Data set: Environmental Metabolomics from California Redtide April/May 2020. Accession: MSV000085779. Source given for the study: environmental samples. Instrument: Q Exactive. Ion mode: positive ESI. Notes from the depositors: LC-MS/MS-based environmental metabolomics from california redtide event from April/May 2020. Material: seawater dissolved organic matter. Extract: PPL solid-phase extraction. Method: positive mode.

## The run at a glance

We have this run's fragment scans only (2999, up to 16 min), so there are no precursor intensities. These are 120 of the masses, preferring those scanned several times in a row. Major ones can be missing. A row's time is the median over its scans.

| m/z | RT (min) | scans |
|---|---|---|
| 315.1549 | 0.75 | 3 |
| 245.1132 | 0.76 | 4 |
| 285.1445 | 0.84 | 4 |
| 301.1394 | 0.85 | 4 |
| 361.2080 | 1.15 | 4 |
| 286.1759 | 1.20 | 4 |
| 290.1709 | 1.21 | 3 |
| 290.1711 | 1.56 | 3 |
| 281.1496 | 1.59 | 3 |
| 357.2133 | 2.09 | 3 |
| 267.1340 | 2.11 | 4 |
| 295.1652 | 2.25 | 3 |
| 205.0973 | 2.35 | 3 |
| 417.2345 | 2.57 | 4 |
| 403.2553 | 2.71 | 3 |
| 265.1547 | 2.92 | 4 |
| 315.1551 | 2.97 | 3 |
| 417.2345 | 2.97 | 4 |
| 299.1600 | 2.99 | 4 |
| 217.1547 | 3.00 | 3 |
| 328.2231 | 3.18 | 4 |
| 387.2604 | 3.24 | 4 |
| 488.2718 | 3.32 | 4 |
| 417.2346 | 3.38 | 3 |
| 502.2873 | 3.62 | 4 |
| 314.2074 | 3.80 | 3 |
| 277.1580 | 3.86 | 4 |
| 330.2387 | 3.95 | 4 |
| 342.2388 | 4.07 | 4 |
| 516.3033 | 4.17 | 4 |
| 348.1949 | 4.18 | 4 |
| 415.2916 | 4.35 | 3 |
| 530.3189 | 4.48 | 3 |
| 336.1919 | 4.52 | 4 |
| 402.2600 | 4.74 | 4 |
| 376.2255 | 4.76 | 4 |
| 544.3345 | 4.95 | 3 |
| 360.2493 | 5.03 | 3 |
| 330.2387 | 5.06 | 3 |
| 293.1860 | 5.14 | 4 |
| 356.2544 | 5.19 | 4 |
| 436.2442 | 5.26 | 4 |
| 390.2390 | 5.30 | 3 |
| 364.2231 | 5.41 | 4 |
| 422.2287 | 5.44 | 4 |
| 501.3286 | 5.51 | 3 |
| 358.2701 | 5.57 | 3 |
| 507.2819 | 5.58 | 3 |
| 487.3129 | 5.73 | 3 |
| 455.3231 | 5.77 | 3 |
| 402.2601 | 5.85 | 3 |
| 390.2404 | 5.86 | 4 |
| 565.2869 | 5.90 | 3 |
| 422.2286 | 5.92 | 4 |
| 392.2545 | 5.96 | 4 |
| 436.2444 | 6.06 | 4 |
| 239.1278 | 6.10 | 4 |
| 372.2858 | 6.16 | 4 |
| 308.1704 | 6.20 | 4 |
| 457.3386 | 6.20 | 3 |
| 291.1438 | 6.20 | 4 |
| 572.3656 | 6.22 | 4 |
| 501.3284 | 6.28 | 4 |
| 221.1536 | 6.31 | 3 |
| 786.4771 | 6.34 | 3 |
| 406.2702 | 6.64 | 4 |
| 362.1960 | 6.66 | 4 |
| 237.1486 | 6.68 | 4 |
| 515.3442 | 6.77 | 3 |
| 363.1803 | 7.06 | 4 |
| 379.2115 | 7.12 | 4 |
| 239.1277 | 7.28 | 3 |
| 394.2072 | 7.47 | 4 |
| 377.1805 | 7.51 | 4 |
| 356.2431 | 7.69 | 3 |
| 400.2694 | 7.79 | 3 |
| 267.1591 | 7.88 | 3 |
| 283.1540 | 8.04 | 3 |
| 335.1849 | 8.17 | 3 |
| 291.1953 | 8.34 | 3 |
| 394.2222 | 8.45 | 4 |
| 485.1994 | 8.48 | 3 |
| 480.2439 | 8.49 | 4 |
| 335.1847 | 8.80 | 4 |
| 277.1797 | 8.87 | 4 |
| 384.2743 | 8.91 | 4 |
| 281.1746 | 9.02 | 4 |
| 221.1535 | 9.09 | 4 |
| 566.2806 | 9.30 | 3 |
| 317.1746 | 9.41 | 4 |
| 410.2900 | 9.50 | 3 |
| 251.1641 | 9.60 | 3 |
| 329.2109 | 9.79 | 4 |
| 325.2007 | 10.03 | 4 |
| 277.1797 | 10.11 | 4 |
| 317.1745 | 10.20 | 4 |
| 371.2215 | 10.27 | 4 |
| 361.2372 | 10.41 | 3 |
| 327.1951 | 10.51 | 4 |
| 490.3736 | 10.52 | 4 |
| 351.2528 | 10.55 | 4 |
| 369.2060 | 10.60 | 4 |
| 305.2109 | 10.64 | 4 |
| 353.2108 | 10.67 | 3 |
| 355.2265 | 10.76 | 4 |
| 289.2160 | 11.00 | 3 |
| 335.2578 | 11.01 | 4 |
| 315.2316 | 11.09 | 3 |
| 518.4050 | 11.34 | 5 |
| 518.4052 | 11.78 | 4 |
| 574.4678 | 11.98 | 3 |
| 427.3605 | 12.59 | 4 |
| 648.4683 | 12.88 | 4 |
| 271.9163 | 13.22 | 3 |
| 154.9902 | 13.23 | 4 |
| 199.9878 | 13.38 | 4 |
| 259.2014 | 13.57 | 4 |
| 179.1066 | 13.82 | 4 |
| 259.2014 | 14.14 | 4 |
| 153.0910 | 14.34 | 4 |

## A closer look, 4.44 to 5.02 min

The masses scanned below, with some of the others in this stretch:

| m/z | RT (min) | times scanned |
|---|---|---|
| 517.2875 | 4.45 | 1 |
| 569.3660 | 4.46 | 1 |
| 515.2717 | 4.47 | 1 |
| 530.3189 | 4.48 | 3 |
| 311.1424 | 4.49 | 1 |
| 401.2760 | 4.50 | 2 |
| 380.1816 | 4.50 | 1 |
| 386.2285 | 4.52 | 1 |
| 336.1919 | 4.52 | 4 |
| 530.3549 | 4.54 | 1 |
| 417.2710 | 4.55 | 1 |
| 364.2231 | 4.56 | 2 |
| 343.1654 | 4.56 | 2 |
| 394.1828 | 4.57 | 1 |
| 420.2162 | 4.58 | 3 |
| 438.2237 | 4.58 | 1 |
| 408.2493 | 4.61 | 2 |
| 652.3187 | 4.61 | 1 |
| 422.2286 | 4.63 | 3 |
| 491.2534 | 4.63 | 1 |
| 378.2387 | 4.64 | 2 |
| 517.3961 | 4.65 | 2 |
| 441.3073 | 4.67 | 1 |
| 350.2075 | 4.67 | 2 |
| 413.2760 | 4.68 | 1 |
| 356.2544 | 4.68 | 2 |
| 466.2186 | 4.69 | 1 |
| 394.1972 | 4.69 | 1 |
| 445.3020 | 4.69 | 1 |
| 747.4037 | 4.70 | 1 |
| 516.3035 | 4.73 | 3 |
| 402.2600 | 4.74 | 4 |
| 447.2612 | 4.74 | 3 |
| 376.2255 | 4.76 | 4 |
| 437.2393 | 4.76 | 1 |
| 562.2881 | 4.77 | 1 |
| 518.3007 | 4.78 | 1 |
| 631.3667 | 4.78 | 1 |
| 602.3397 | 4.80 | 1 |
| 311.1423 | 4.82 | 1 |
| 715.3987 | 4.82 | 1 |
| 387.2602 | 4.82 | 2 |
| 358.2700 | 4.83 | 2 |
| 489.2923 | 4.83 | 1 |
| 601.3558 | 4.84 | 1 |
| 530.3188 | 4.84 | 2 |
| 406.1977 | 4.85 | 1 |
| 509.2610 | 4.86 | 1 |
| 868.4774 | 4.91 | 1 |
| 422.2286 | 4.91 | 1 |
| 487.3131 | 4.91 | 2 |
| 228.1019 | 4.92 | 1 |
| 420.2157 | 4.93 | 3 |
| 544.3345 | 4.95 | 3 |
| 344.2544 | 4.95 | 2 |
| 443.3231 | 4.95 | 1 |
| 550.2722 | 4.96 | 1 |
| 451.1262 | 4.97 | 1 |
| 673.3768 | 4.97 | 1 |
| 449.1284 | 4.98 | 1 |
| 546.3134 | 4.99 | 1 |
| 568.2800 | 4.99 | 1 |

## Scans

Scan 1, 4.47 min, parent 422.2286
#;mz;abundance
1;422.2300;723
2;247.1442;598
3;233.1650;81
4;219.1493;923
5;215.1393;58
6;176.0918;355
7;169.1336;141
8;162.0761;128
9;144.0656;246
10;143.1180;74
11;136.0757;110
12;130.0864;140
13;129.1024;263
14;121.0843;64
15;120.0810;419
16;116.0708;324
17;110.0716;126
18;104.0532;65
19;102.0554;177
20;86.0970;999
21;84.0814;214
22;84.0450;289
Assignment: Tentative composition C21H32N3O6+. Confidence 0.50.
Peaks:
84.0450 C4H6NO+
84.0814 C5H10N+
86.0970 C5H12N+
102.0554 C4H8NO2+
110.0716 C5H8N3+
116.0708 C5H10NO2+
120.0810 C8H10N+
129.1024 C6H13N2O+
130.0864 C6H12NO2+
136.0757 C8H10NO+
143.1180 C7H15N2O+
144.0656 C6H10NO3+
162.0761 C6H12NO4+
169.1336 C9H17N2O+
176.0918 C7H14NO4+
215.1393 C10H19N2O3+
219.1493 C13H19N2O+
233.1650 C14H21N2O+
247.1442 C14H19N2O2+
422.2300 C21H32N3O6+ precursor

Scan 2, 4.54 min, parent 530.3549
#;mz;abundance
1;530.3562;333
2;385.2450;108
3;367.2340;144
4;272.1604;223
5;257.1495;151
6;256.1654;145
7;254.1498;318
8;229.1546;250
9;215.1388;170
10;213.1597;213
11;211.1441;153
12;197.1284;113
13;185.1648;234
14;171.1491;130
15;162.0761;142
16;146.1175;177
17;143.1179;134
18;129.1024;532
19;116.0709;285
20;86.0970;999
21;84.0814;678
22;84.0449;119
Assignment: Tentative composition C25H48N5O7+. This spectrum alone may not be enough to confirm it. Confidence 0.60.
Peaks:
84.0449 C4H6NO+
84.0814 C5H10N+
86.0970 C5H12N+
116.0709 C5H10NO2+
129.1024 C6H13N2O+
143.1179 C7H15N2O+
146.1175 C7H16NO2+
162.0761 C6H12NO4+
171.1491 C9H19N2O+
185.1648 C10H21N2O+
197.1284 C10H17N2O2+
211.1441 C11H19N2O2+
213.1597 C11H21N2O2+
215.1388 C10H19N2O3+
229.1546 C11H21N2O3+
254.1498 C12H20N3O3+
256.1654 C12H22N3O3+
257.1495 C12H21N2O4+
272.1604 C12H22N3O4+
367.2340 C18H31N4O4+
385.2450 C18H33N4O5+
530.3562 C25H48N5O7+ precursor

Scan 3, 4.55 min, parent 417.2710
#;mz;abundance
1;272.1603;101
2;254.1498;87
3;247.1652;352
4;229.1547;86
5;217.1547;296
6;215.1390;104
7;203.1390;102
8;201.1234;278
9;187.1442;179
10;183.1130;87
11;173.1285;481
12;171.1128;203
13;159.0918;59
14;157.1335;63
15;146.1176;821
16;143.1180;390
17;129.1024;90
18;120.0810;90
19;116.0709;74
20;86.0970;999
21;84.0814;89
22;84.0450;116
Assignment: C19H37N4O6+; most likely C19H36N4O6 as [M+H]+. No structure assigned. Confidence 0.82.
Peaks:
84.0450 C4H6NO+
84.0814 C5H10N+
86.0970 C5H12N+
116.0709 C5H10NO2+
120.0810 C8H10N+
129.1024 C6H13N2O+
143.1180 C7H15N2O+
146.1176 C7H16NO2+
157.1335 C8H17N2O+
159.0918 C10H11N2+
171.1128 C8H15N2O2+
173.1285 C8H17N2O2+
183.1130 C9H15N2O2+
187.1442 C9H19N2O2+
201.1234 C9H17N2O3+
203.1390 C9H19N2O3+
215.1390 C10H19N2O3+
217.1547 C10H21N2O3+
229.1547 C11H21N2O3+
247.1652 C11H23N2O4+
254.1498 C12H20N3O3+
272.1603 C12H22N3O4+

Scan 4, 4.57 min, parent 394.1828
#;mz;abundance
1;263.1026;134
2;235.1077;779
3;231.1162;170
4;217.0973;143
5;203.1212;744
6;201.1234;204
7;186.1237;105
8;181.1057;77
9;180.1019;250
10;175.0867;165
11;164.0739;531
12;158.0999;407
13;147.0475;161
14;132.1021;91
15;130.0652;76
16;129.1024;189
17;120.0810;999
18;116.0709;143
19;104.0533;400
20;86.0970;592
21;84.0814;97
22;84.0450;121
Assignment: Low-mass fragments fit 132.1021 C6H14NO2+, 130.0652 C9H8N+, 129.1024 C6H13N2O+, 120.0810 C8H10N+, 116.0709 C5H10NO2+, 86.0970 C5H12N+, 84.0814 C5H10N+, 84.0450 C4H6NO+. Possible markers: 120.0810 (phenylalanine immonium), 86.0970 (leucine or isoleucine immonium). Candidate ion formulas, none certain: C16H32N3O4S2+ 0.16. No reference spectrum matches.

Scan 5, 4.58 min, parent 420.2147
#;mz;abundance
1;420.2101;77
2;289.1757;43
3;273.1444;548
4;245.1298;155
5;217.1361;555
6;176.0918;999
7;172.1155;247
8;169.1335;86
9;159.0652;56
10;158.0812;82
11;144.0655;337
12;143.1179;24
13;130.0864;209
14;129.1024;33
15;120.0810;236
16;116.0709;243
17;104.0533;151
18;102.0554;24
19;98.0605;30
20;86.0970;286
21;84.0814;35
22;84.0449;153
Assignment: C18H34N3O6S+; most likely C18H33N3O6S as [M+H]+. No structure assigned. Confidence 0.82.
Peaks:
84.0449 C4H6NO+
86.0970 C5H12N+
104.0533 C4H10NS+
116.0709 C5H10NO2+
120.0810 C8H10N+
130.0864 C6H12NO2+
144.0655 C6H10NO3+
158.0812 C7H12NO3+
159.0652 C7H11O4+
169.1335 C9H17N2O+
172.1155 C9H18NS+
176.0918 C7H14NO4+
273.1444 C12H21N2O5+
289.1757 C13H25N2O5+

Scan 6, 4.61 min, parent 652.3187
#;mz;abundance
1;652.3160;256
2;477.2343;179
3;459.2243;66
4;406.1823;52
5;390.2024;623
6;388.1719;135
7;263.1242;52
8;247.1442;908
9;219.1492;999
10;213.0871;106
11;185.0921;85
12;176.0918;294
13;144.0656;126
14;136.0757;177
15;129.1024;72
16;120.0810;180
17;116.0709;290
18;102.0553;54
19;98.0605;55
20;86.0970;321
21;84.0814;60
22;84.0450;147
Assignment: Low-mass fragments fit 144.0656 C6H10NO3+, 136.0757 C8H10NO+, 129.1024 C6H13N2O+, 120.0810 C8H10N+, 116.0709 C5H10NO2+, 102.0553 C4H8NO2+, 98.0605 C5H8NO+, 86.0970 C5H12N+, 84.0814 C5H10N+, 84.0450 C4H6NO+. Possible markers: 136.0757 (tyrosine immonium), 120.0810 (phenylalanine immonium), 86.0970 (leucine or isoleucine immonium). Candidate ion formulas, none certain: C30H46N5O11+ 0.10. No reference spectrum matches.

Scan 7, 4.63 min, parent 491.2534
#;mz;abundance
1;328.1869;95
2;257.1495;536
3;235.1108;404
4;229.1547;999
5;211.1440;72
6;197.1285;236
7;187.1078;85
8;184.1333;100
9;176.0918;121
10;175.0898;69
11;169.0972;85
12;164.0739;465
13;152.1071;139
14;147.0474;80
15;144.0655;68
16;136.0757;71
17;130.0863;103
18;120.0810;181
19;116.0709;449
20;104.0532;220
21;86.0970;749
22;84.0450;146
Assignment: Low-mass fragments fit 169.0972 C8H13N2O2+, 152.1071 C9H14NO+, 144.0655 C6H10NO3+, 136.0757 C8H10NO+, 130.0863 C6H12NO2+, 120.0810 C8H10N+, 116.0709 C5H10NO2+, 86.0970 C5H12N+, 84.0450 C4H6NO+. Possible markers: 120.0810 (phenylalanine immonium), 86.0970 (leucine or isoleucine immonium). No formula scored well. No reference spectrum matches.

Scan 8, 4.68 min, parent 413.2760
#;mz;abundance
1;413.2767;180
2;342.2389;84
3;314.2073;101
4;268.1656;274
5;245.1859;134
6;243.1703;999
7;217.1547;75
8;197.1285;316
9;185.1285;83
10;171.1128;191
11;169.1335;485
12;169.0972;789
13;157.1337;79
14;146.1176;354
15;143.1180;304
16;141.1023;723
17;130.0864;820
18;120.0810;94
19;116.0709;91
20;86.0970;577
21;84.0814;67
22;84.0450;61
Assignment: C20H37N4O5+; most likely C20H36N4O5 as [M+H]+. No structure assigned. Confidence 0.84.
Peaks:
84.0450 C4H6NO+
84.0814 C5H10N+
86.0970 C5H12N+
116.0709 C5H10NO2+
120.0810 C8H10N+
130.0864 C6H12NO2+
141.1023 C7H13N2O+
143.1180 C7H15N2O+
146.1176 C7H16NO2+
157.1337 C8H17N2O+
169.0972 C8H13N2O2+
169.1335 C9H17N2O+
171.1128 C8H15N2O2+
185.1285 C9H17N2O2+
197.1285 C10H17N2O2+
217.1547 C10H21N2O3+
243.1703 C12H23N2O3+
245.1859 C12H25N2O3+
268.1656 C13H22N3O3+
314.2073 C15H28N3O4+ (loss of C5H9NO)
342.2389 C17H32N3O4+ (loss of C3H5NO)
413.2767 C20H37N4O5+ precursor

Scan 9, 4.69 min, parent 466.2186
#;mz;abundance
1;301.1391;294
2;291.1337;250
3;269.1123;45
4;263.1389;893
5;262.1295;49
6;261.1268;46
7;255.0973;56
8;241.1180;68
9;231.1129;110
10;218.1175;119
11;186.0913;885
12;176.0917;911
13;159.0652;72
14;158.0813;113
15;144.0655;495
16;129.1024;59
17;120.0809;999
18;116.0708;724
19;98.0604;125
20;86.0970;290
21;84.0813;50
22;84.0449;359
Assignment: Precursor loses C8H13NO5 to 263.1389. Candidate ion formulas, none certain: C22H32N3O8+ 0.50. If right, neutral C22H31N3O8, [M+H]+. If C22H32N3O8+: assigned ions: 301.1391 C13H21N2O6+, 291.1337 C15H19N2O4+, 263.1389 C14H19N2O3+, 262.1295 C11H20NO6+, 261.1268 C19H17O+, 255.0973 C11H15N2O5+, 241.1180 C11H17N2O4+, 231.1129 C13H15N2O2+, 218.1175 C13H16NO2+, 186.0913 C12H12NO+, 176.0917 C7H14NO4+, 159.0652 C7H11O4+, 158.0813 C7H12NO3+, 144.0655 C6H10NO3+, 129.1024 C6H13N2O+, 120.0809 C8H10N+, 116.0708 C5H10NO2+, 98.0604 C5H8NO+, 86.0970 C5H12N+, 84.0813 C5H10N+, 84.0449 C4H6NO+. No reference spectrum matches.

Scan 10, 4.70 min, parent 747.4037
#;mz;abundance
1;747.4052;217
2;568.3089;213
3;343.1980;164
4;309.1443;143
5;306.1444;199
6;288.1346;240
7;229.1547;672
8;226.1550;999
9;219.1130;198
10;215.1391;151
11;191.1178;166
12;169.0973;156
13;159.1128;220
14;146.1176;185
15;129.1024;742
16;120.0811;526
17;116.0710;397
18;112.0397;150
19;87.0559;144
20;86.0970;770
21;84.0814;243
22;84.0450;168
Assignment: Low-mass fragments fit 169.0973 C8H13N2O2+, 159.1128 C7H15N2O2+, 146.1176 C7H16NO2+, 129.1024 C6H13N2O+, 120.0811 C8H10N+, 116.0710 C5H10NO2+, 112.0397 C5H6NO2+, 87.0559 C3H7N2O+, 86.0970 C5H12N+, 84.0814 C5H10N+, 84.0450 C4H6NO+. Possible markers: 120.0811 (phenylalanine immonium), 86.0970 (leucine or isoleucine immonium), 84.0814 (lysine or pipecolate immonium). No formula scored well. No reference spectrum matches.

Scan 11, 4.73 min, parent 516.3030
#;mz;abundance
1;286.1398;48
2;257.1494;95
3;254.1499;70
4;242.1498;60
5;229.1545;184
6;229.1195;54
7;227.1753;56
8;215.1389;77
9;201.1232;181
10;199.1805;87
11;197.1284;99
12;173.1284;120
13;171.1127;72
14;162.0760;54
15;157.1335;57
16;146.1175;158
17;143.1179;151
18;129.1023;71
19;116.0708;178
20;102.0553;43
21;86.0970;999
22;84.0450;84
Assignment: C23H42N5O8+; most likely C23H41N5O8 as [M+H]+. No structure assigned. A better scan would help confirm this. Confidence 0.91.
Peaks:
84.0450 C4H6NO+
86.0970 C5H12N+
102.0553 C4H8NO2+
116.0708 C5H10NO2+
129.1023 C6H13N2O+
143.1179 C7H15N2O+
146.1175 C7H16NO2+
157.1335 C8H17N2O+
162.0760 C6H12NO4+
171.1127 C8H15N2O2+
173.1284 C8H17N2O2+
197.1284 C10H17N2O2+
199.1805 C11H23N2O+
201.1232 C9H17N2O3+
215.1389 C10H19N2O3+
227.1753 C12H23N2O2+
229.1195 C10H17N2O4+
229.1545 C11H21N2O3+
242.1498 C11H20N3O3+
254.1499 C12H20N3O3+
257.1494 C12H21N2O4+
286.1398 C12H20N3O5+

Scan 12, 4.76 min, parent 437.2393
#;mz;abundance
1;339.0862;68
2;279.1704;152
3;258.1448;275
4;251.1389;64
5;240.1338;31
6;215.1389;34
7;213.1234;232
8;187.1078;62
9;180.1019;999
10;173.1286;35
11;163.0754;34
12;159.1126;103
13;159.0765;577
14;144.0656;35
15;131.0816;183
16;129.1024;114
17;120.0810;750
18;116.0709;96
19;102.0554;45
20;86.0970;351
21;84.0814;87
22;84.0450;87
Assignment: C21H33N4O6+; most likely C21H32N4O6 as [M+H]+. No structure assigned. Confidence 0.79.
Peaks:
84.0450 C4H6NO+
84.0814 C5H10N+
86.0970 C5H12N+
102.0554 C4H8NO2+
116.0709 C5H10NO2+
120.0810 C8H10N+
129.1024 C6H13N2O+
131.0816 C5H11N2O2+
159.0765 C6H11N2O3+
159.1126 C7H15N2O2+
180.1019 C10H14NO2+
187.1078 C8H15N2O3+
213.1234 C10H17N2O3+
251.1389 C13H19N2O3+
258.1448 C11H20N3O4+
279.1704 C15H23N2O3+

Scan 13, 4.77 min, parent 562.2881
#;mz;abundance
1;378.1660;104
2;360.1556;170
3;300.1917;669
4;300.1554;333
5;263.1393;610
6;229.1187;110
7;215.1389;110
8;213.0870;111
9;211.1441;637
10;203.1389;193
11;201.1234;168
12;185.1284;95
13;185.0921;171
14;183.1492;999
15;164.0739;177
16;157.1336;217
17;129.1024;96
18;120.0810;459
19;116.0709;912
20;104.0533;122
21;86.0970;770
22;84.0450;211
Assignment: Low-mass fragments fit 157.1336 C8H17N2O+, 129.1024 C6H13N2O+, 120.0810 C8H10N+, 116.0709 C5H10NO2+, 86.0970 C5H12N+, 84.0450 C4H6NO+. Possible markers: 120.0810 (phenylalanine immonium), 86.0970 (leucine or isoleucine immonium), 84.0450 (glutamate or glutamine fragment). No formula scored well. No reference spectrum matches.

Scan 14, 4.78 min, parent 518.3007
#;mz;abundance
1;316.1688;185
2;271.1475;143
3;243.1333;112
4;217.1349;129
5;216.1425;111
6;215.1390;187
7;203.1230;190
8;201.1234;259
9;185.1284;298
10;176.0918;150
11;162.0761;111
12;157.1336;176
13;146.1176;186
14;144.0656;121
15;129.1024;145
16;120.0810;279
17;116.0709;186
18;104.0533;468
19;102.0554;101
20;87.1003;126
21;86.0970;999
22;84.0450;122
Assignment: Low-mass fragments fit 162.0761 C6H12NO4+, 157.1336 C8H17N2O+, 146.1176 C7H16NO2+, 144.0656 C6H10NO3+, 129.1024 C6H13N2O+, 120.0810 C8H10N+, 116.0709 C5H10NO2+, 102.0554 C4H8NO2+, 86.0970 C5H12N+, 84.0450 C4H6NO+. Possible markers: 120.0810 (phenylalanine immonium), 86.0970 (leucine or isoleucine immonium). No formula scored well. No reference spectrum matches.

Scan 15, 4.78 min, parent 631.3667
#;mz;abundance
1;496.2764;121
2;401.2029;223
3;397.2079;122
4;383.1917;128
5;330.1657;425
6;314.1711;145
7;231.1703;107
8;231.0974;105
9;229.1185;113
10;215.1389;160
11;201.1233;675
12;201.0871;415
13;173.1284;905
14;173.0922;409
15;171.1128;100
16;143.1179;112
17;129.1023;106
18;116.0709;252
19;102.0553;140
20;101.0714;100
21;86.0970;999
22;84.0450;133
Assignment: C28H51N6O10+; most likely C28H50N6O10 as [M+H]+. No structure assigned. Confidence 0.82.
Peaks:
84.0450 C4H6NO+
86.0970 C5H12N+
101.0714 C4H9N2O+
102.0553 C4H8NO2+
116.0709 C5H10NO2+
129.1023 C6H13N2O+
143.1179 C7H15N2O+
171.1128 C8H15N2O2+
173.0922 C7H13N2O3+
173.1284 C8H17N2O2+
201.0871 C8H13N2O4+
201.1233 C9H17N2O3+
215.1389 C10H19N2O3+
229.1185 C10H17N2O4+
231.0974 C9H15N2O5+
231.1703 C11H23N2O3+
314.1711 C14H24N3O5+
330.1657 C14H24N3O6+
383.1917 C16H31O10+
401.2029 C17H29N4O7+
496.2764 C23H38N5O7+

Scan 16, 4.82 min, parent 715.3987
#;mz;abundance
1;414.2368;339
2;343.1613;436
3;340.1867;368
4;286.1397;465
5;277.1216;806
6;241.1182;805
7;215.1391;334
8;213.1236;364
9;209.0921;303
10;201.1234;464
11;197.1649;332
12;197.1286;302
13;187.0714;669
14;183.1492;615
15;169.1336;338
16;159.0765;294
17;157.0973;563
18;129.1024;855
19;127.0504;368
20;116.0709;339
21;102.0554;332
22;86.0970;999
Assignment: Low-mass fragments fit 169.1336 C9H17N2O+, 159.0765 C6H11N2O3+, 157.0973 C7H13N2O2+, 129.1024 C6H13N2O+, 127.0504 C5H7N2O2+, 116.0709 C5H10NO2+, 102.0554 C4H8NO2+, 86.0970 C5H12N+. Possible markers: 86.0970 (leucine or isoleucine immonium). No formula scored well. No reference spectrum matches.

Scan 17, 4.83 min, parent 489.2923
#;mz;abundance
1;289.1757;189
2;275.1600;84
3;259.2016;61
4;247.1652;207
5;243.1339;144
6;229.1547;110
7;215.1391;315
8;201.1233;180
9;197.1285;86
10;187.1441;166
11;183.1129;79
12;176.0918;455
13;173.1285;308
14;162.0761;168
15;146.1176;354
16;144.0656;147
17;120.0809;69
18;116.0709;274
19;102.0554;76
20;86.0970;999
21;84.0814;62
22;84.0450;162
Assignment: Tentative composition C22H41N4O8+. This ion alone may not settle the call. Confidence 0.61.
Peaks:
84.0450 C4H6NO+
84.0814 C5H10N+
86.0970 C5H12N+
102.0554 C4H8NO2+
116.0709 C5H10NO2+
120.0809 C8H10N+
144.0656 C6H10NO3+
146.1176 C7H16NO2+
162.0761 C6H12NO4+
173.1285 C8H17N2O2+
176.0918 C7H14NO4+
183.1129 C9H15N2O2+
187.1441 C9H19N2O2+
197.1285 C10H17N2O2+
201.1233 C9H17N2O3+
215.1391 C10H19N2O3+
229.1547 C11H21N2O3+
243.1339 C11H19N2O4+
247.1652 C11H23N2O4+
259.2016 C13H27N2O3+
275.1600 C12H23N2O5+
289.1757 C13H25N2O5+

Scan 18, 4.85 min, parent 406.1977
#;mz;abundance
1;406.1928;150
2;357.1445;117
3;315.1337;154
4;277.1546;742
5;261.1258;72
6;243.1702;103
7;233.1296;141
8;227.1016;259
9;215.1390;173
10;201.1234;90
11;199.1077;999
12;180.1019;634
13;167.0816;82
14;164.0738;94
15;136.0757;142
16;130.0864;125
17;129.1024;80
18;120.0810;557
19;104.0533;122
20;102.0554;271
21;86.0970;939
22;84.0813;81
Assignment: Precursor loses C5H7NO3 to 277.1546. Low-mass fragments fit 167.0816 C8H11N2O2+, 136.0757 C8H10NO+, 130.0864 C6H12NO2+, 129.1024 C6H13N2O+, 120.0810 C8H10N+, 102.0554 C4H8NO2+, 86.0970 C5H12N+, 84.0813 C5H10N+. Possible markers: 120.0810 (phenylalanine immonium), 86.0970 (leucine or isoleucine immonium). Candidate ion formulas, none certain: C20H28N3O6+ 0.10. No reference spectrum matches.

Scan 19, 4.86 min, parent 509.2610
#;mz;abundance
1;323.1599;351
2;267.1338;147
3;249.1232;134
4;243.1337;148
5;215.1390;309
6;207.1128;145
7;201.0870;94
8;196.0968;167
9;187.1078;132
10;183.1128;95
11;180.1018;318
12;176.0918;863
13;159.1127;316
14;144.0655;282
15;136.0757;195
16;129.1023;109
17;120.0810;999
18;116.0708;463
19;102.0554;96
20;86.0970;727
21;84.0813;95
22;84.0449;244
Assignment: Low-mass fragments fit 159.1127 C7H15N2O2+, 144.0655 C6H10NO3+, 136.0757 C8H10NO+, 129.1023 C6H13N2O+, 120.0810 C8H10N+, 116.0708 C5H10NO2+, 102.0554 C4H8NO2+, 86.0970 C5H12N+, 84.0813 C5H10N+, 84.0449 C4H6NO+. Possible markers: 136.0757 (tyrosine immonium), 120.0810 (phenylalanine immonium), 86.0970 (leucine or isoleucine immonium). No formula scored well. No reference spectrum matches.

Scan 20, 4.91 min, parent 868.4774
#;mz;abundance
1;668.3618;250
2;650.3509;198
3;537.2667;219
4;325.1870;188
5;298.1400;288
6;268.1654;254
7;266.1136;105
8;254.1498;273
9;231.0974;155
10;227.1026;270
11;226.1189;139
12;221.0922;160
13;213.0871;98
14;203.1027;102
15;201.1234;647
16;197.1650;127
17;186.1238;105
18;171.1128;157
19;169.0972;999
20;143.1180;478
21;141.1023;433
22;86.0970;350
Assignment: Low-mass fragments fit 171.1128 C8H15N2O2+, 169.0972 C8H13N2O2+, 143.1180 C7H15N2O+, 141.1023 C7H13N2O+, 86.0970 C5H12N+. Possible markers: 86.0970 (leucine or isoleucine immonium). No formula scored well. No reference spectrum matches.

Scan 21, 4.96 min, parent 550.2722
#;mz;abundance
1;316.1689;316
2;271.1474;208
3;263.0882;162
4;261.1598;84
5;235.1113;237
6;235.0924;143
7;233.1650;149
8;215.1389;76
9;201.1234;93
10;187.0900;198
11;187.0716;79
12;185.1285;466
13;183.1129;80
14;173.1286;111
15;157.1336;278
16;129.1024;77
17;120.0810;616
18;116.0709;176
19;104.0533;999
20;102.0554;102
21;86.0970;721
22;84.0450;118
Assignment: Low-mass fragments fit 173.1286 C8H17N2O2+, 157.1336 C8H17N2O+, 129.1024 C6H13N2O+, 120.0810 C8H10N+, 116.0709 C5H10NO2+, 102.0554 C4H8NO2+, 86.0970 C5H12N+, 84.0450 C4H6NO+. Possible markers: 120.0810 (phenylalanine immonium), 86.0970 (leucine or isoleucine immonium). No formula scored well. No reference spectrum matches.

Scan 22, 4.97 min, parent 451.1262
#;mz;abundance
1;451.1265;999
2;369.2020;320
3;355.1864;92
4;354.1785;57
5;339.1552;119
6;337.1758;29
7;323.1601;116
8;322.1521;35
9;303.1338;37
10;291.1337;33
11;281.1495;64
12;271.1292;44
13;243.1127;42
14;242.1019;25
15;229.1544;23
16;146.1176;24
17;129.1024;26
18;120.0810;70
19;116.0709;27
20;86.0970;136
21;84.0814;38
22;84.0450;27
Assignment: Low-mass fragments fit 146.1176 C7H16NO2+, 129.1024 C6H13N2O+, 120.0810 C8H10N+, 116.0709 C5H10NO2+, 86.0970 C5H12N+, 84.0814 C5H10N+, 84.0450 C4H6NO+. Possible markers: 120.0810 (phenylalanine immonium), 86.0970 (leucine or isoleucine immonium). No formula scored well. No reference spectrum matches.

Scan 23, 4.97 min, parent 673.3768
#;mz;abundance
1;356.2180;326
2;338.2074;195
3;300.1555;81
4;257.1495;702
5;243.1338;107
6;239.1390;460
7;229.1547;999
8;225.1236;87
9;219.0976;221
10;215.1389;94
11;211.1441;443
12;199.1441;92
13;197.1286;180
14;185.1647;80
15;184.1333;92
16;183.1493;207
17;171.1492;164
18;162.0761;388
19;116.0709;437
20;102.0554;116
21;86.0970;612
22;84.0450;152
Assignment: C30H53N6O11+; most likely C30H52N6O11 as [M+H]+. No structure assigned. Confidence 0.81.
Peaks:
84.0450 C4H6NO+
86.0970 C5H12N+
102.0554 C4H8NO2+
116.0709 C5H10NO2+
162.0761 C6H12NO4+
171.1492 C9H19N2O+
183.1493 C10H19N2O+
184.1333 C10H18NO2+
185.1647 C10H21N2O+
197.1286 C10H17N2O2+
199.1441 C10H19N2O2+
211.1441 C11H19N2O2+
215.1389 C10H19N2O3+
219.0976 C8H15N2O5+
225.1236 C11H17N2O3+
229.1547 C11H21N2O3+
239.1390 C12H19N2O3+
243.1338 C11H19N2O4+
257.1495 C12H21N2O4+
300.1555 C13H22N3O5+
338.2074 C17H28N3O4+
356.2180 C17H30N3O5+

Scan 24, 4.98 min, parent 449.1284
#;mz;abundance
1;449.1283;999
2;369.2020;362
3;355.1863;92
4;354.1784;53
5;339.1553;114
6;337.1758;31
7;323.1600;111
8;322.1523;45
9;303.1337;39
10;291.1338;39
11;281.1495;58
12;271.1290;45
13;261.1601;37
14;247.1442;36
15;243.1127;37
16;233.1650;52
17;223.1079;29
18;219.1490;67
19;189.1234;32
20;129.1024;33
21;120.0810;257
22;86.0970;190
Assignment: Low-mass fragments fit 129.1024 C6H13N2O+, 120.0810 C8H10N+, 86.0970 C5H12N+. Possible markers: 120.0810 (phenylalanine immonium), 86.0970 (leucine or isoleucine immonium). No formula scored well. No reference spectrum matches.

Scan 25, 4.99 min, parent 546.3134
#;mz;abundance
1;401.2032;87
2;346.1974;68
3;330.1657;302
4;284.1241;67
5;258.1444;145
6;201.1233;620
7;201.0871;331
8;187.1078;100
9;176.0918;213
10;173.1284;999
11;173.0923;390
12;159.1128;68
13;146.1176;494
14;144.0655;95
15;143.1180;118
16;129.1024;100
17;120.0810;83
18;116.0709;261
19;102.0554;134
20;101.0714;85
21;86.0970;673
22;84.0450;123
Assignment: C24H44N5O9+; most likely C24H43N5O9 as [M+H]+. No structure assigned. Confidence 0.90. Class: Carboxylic acids and derivatives. A better scan would help confirm this.
Peaks:
84.0450 C4H6NO+
86.0970 C5H12N+
101.0714 C4H9N2O+
102.0554 C4H8NO2+
116.0709 C5H10NO2+
120.0810 C8H10N+
129.1024 C6H13N2O+
143.1180 C7H15N2O+
144.0655 C6H10NO3+
146.1176 C7H16NO2+
159.1128 C7H15N2O2+
173.0923 C7H13N2O3+
173.1284 C8H17N2O2+
176.0918 C7H14NO4+
187.1078 C8H15N2O3+
201.0871 C8H13N2O4+
201.1233 C9H17N2O3+
258.1444 C11H20N3O4+
284.1241 C12H18N3O5+
330.1657 C14H24N3O6+
346.1974 C15H28N3O6+
401.2032 C17H29N4O7+

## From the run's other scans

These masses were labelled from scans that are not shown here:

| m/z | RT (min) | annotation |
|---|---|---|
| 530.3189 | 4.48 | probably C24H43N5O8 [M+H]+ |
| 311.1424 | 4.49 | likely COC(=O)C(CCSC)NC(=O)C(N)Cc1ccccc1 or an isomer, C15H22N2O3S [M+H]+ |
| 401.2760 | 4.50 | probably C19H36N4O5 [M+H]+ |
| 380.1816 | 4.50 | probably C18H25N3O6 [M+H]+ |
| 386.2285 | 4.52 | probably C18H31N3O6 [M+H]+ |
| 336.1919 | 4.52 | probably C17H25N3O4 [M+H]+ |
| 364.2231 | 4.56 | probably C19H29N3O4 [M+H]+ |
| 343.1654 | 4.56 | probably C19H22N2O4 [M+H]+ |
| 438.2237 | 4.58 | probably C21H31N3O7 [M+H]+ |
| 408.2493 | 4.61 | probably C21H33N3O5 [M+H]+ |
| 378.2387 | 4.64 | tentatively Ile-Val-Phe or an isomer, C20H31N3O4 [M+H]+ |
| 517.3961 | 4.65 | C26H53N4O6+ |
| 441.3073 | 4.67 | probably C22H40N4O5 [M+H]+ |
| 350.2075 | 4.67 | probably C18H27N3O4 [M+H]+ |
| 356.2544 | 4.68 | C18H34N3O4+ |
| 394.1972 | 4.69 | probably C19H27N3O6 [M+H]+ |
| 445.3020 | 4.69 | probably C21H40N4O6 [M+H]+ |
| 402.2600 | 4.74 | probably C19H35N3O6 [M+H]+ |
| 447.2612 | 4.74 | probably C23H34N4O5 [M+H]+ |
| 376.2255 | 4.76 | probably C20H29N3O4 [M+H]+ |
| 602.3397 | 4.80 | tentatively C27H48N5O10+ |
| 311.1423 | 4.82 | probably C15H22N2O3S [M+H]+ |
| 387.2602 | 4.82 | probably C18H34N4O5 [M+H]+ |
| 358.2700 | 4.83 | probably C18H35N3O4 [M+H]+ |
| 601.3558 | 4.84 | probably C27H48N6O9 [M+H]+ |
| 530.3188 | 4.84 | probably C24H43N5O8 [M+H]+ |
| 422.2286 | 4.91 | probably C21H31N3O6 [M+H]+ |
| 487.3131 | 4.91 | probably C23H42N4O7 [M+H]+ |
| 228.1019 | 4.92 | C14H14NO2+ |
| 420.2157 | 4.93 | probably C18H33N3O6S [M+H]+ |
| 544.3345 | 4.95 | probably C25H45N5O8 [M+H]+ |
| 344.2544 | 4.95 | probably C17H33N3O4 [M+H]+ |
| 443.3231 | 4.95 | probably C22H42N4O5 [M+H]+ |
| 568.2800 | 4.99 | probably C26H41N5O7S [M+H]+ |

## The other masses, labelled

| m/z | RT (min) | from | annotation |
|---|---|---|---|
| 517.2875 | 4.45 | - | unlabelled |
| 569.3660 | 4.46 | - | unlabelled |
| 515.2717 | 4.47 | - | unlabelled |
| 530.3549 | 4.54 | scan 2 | tentatively C25H48N5O7+ |
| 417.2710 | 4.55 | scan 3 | probably C19H36N4O6 [M+H]+ |
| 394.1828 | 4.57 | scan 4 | unlabelled |
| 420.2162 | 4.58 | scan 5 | probably C18H33N3O6S [M+H]+ |
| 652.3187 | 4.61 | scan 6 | unlabelled |
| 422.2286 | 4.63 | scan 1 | tentatively C21H32N3O6+ |
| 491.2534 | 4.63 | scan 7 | unlabelled |
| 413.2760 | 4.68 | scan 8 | probably C20H36N4O5 [M+H]+ |
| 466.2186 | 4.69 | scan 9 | unlabelled |
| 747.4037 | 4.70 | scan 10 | unlabelled |
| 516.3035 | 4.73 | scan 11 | probably C23H41N5O8 [M+H]+ |
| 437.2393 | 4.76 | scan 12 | probably C21H32N4O6 [M+H]+ |
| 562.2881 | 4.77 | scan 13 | unlabelled |
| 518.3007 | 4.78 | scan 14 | unlabelled |
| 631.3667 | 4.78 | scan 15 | probably C28H50N6O10 [M+H]+ |
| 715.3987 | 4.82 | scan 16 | unlabelled |
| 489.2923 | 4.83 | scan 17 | tentatively C22H41N4O8+ |
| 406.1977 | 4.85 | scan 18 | unlabelled |
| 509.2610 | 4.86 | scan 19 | unlabelled |
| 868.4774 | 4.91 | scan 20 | unlabelled |
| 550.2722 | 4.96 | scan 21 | unlabelled |
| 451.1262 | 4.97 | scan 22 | unlabelled |
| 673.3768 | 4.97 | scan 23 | probably C30H52N6O11 [M+H]+ |
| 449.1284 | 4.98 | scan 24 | unlabelled |
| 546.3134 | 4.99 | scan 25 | probably C24H43N5O9 [M+H]+ |